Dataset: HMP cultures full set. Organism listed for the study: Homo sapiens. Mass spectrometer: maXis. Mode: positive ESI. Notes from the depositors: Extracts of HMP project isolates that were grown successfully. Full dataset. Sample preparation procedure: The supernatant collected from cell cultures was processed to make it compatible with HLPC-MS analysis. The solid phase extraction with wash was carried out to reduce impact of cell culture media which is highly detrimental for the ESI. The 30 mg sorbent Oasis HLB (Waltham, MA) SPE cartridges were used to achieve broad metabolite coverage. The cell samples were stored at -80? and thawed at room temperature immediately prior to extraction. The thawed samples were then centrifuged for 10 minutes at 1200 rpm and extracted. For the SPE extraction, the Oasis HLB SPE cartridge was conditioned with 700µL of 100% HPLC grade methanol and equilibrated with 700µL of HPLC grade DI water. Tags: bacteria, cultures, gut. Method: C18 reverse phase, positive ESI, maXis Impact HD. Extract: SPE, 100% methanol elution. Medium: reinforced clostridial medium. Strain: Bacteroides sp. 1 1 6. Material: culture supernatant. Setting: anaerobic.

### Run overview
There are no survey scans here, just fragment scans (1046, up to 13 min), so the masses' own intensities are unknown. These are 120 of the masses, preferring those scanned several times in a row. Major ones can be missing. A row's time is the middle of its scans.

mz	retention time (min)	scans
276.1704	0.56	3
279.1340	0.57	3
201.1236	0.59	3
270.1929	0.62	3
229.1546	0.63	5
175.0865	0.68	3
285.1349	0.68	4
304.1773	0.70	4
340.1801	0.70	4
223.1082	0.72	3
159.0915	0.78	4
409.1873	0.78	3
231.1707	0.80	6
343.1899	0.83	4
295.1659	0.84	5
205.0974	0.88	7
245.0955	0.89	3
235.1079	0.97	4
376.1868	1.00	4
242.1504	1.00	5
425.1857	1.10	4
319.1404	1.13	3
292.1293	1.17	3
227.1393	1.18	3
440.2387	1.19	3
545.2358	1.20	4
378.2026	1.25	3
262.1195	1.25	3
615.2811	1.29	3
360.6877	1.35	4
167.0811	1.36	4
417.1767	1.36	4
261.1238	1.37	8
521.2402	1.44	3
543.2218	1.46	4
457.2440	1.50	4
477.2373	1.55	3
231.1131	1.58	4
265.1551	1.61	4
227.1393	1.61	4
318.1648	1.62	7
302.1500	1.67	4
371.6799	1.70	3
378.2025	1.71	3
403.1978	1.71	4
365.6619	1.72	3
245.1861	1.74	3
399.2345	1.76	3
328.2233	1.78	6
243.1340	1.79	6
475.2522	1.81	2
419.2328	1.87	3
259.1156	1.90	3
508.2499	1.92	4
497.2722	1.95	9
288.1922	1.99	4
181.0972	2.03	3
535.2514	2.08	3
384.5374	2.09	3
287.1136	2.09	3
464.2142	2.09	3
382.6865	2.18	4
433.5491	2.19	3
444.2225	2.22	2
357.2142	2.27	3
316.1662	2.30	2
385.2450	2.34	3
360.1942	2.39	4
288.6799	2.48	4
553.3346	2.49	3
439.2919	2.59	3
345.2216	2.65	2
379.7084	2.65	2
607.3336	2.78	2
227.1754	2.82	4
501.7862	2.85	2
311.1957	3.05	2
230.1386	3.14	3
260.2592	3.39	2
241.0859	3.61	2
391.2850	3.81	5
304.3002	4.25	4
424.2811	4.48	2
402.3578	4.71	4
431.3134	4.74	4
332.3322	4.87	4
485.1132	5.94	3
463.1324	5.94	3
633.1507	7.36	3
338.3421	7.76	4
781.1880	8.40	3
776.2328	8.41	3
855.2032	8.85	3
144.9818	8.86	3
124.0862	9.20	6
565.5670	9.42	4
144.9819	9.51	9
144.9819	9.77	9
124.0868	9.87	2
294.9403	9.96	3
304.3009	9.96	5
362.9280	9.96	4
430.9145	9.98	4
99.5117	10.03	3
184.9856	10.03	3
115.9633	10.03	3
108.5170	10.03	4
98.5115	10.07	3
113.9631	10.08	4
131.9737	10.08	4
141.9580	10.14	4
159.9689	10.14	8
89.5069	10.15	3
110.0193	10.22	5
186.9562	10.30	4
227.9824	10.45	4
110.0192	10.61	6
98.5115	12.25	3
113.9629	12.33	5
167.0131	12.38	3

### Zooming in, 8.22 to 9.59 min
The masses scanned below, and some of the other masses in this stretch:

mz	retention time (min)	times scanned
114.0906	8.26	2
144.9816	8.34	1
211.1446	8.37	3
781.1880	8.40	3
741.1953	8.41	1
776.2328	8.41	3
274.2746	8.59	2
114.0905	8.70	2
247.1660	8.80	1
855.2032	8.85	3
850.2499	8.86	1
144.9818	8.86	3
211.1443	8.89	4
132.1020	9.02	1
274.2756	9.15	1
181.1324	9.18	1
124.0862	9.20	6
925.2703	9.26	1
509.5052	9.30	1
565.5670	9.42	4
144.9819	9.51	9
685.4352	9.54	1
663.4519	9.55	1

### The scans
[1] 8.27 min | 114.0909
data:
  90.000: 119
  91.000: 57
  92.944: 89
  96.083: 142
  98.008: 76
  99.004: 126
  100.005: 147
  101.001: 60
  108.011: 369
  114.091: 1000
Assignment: Composition C6H12NO+; not identified further. A better scan would help confirm this.

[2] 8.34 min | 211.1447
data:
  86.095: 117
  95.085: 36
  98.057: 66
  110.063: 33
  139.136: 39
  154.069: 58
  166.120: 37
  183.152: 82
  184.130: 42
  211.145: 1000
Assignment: [M+H]+ of C11H18N2O2; a weak lead is Cyclo(proline-leucine), CC(C)CC1NC(=O)C2CCCN2C1=O or something close to it.

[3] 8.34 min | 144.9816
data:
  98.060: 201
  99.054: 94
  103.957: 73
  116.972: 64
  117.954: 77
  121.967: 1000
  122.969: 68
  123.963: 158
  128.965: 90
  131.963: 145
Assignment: Reads as inorganic or metal-containing ion.

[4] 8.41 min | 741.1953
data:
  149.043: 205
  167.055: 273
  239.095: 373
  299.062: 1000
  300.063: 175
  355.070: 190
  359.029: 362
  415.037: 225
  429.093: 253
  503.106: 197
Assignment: Reads as siloxane background ion.

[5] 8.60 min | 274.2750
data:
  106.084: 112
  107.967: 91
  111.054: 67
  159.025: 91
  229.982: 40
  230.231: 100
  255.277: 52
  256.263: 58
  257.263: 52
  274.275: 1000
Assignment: Ion formula probably C16H36NO2+.

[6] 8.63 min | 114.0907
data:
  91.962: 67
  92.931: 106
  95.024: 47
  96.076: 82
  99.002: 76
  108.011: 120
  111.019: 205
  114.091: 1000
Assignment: Ion formula probably C6H12NO+.

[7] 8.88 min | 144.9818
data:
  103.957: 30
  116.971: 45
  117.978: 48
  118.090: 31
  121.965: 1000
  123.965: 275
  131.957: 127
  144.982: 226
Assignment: Reads as inorganic or metal-containing ion.

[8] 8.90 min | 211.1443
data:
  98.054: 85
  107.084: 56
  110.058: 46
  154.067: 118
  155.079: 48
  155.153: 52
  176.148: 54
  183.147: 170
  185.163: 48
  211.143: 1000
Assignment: Likely formula C11H18N2O2 ([M+H]+, ion C11H19N2O2+).

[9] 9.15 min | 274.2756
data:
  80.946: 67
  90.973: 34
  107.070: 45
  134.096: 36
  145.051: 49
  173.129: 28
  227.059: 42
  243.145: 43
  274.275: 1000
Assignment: Ion formula probably C16H36NO2+. A better scan would help confirm this.

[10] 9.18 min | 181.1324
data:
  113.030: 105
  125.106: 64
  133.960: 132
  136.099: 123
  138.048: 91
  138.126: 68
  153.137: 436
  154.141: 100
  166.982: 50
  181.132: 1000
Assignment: Composition C10H17N2O+; not identified further. A better scan would help confirm this.
Possible structures for C10H18N2O2 [M+H-H2O]+ (probability):
  2-(3-cyanopropylamino)-4-methylpentanoic acid, CC(C)CC(NCCCC#N)C(=O)O (25%)
  other (75%)
Peaks:
  181.132 = precursor
  153.137 = C9H17N2+ (CO lost)
  136.099 = C8H12N2+•
  125.106 = C7H13N2+ (C3H4O lost)

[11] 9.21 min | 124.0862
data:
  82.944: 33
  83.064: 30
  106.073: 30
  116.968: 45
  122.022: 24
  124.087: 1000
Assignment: Composition C6H10N3+; not identified further. A better scan would help confirm this.

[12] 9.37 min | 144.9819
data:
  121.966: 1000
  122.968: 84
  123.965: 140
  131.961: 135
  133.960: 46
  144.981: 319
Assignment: Reads as inorganic or metal-containing ion.

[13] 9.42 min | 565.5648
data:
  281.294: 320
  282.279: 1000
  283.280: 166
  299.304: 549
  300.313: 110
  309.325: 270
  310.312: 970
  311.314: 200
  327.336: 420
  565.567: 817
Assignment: Likely N-[2-(hexadecanoylamino)ethyl]octadecanamide, CCCCCCCCCCCCCCCCCC(=O)NCCNC(=O)CCCCCCCCCCCCCCC or a close isomer (C36H72N2O2, [M+H]+). Likely class: Fatty Acyls.
Peaks:
  565.567 = precursor
  327.336 = C20H43N2O+
  309.325 = C20H41N2+
  299.304 = C18H39N2O+
  282.279 = C18H36NO+
  281.294 = C18H37N2+

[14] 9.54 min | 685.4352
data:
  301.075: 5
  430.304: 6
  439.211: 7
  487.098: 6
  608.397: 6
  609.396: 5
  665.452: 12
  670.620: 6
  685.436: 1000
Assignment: Composition C42H63NaO4P+; not identified further. This ion alone may not settle the call.

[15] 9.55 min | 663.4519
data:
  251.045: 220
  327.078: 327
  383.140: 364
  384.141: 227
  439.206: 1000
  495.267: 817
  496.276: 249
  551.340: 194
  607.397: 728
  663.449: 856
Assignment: Likely formula C42H63O4P ([M+H]+, ion C42H64O4P+).

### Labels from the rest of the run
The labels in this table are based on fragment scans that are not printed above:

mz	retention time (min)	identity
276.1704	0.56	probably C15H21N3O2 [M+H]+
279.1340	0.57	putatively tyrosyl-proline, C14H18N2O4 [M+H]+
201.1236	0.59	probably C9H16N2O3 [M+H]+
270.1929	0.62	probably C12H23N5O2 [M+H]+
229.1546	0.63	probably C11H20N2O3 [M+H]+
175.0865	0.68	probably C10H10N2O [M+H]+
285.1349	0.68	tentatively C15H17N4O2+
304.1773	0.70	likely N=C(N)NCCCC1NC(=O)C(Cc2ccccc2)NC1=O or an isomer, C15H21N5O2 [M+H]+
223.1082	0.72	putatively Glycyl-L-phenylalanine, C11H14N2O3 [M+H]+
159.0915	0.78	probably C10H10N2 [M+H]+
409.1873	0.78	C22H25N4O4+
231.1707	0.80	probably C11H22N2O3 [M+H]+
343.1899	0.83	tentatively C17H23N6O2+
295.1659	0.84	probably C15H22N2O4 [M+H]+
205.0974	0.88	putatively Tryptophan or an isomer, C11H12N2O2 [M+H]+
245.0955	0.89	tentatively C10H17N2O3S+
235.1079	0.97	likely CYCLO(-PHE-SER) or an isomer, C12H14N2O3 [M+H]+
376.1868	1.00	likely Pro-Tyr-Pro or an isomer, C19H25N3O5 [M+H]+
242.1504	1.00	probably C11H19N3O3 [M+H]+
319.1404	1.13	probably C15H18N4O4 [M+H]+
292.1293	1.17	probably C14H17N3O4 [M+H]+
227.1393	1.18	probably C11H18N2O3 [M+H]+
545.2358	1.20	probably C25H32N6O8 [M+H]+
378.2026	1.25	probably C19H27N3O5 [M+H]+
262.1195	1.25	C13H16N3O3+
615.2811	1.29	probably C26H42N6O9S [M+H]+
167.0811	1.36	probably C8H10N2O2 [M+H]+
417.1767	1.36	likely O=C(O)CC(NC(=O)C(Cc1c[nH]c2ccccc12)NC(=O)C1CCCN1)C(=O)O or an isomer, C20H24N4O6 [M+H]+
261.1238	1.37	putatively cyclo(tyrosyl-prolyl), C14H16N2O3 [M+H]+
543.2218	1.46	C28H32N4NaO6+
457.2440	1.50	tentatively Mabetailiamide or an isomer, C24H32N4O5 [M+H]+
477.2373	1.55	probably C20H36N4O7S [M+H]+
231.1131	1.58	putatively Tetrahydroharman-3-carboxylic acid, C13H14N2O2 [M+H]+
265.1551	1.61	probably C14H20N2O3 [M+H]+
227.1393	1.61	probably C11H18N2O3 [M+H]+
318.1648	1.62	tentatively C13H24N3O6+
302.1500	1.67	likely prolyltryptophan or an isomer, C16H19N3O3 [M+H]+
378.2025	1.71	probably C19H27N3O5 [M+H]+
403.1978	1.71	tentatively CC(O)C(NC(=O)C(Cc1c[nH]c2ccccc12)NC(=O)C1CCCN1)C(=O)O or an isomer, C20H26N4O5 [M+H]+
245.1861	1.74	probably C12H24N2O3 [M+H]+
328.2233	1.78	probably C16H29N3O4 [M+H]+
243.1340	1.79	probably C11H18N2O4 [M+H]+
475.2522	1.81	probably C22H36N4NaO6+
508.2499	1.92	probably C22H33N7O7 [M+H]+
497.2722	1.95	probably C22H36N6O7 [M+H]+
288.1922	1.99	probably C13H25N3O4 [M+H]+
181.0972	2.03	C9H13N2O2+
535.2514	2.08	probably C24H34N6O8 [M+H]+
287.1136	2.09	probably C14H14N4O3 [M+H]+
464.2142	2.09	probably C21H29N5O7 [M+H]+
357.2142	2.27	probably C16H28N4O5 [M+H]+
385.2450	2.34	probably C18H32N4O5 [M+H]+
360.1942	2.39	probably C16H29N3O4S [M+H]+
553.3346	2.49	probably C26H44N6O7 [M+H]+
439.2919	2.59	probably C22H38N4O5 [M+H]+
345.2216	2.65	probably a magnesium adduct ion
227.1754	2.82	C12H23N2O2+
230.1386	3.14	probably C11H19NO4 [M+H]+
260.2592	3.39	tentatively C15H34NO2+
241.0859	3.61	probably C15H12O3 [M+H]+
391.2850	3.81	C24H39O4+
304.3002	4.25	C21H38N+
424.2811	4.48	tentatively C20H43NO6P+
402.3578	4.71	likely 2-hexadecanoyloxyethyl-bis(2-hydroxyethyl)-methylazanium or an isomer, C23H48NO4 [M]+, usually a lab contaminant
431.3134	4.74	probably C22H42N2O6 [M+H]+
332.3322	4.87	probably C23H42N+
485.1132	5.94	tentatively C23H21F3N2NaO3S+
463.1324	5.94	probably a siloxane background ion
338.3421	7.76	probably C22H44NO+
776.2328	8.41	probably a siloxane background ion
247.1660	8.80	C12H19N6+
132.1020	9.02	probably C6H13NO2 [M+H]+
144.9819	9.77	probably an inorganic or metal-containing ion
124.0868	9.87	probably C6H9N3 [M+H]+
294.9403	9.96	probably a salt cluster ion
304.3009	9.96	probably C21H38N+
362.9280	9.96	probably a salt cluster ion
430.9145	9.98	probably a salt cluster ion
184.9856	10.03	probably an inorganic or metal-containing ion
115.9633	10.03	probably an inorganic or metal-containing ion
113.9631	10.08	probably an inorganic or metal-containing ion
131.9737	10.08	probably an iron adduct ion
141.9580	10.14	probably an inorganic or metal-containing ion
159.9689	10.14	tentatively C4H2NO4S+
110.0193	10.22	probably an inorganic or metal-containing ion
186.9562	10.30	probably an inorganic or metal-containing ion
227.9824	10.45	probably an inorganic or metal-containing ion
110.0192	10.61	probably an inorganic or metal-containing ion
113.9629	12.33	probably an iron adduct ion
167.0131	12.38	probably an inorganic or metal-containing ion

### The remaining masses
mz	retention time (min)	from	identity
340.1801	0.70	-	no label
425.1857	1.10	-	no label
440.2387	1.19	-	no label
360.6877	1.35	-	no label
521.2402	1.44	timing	probably [2M+H]+ of the molecule that gives 261.1238 (putatively cyclo(tyrosyl-prolyl))
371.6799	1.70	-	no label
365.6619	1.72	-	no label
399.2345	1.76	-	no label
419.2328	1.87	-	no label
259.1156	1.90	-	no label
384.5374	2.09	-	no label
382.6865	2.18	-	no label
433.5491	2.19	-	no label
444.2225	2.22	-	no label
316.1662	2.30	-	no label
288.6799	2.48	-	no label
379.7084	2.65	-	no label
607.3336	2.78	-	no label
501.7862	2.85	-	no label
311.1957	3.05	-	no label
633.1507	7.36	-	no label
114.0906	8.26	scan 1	probably C6H12NO+
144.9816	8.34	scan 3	probably an inorganic or metal-containing ion
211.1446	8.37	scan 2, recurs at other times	tentatively Cyclo(proline-leucine) or an isomer, C11H18N2O2 [M+H]+ (perhaps background, or a peak's tail)
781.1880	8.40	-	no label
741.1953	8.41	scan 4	probably a siloxane background ion
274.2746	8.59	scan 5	tentatively C16H36NO2+
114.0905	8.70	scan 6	tentatively C6H12NO+
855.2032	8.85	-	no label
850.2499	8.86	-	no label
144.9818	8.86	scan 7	probably an inorganic or metal-containing ion
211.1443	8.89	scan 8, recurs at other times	probably C11H18N2O2 [M+H]+ (perhaps background, or a peak's tail)
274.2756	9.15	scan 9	tentatively C16H36NO2+
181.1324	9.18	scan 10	probably C10H17N2O+
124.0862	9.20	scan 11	probably C6H10N3+
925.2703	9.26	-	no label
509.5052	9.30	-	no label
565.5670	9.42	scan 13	likely N-[2-(hexadecanoylamino)ethyl]octadecanamide or an isomer, C36H72N2O2 [M+H]+, usually a lab contaminant
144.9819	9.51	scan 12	probably an inorganic or metal-containing ion
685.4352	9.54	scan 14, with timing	probably [M+Na]+ of the molecule that gives 663.4519 (C42H63O4P)
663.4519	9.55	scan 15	probably C42H63O4P [M+H]+
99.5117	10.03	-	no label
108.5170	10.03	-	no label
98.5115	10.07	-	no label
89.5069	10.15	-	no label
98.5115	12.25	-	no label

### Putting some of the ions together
- At 1.37 min, 2 masses probably come from one molecule, putatively cyclo(tyrosyl-prolyl) (C14H16N2O3): 261.1238 [M+H]+ and 521.2402 [2M+H]+.
- At 9.55 min, 2 masses probably come from one molecule, C42H63O4P: 663.4519 [M+H]+ and 685.4352 [M+Na]+.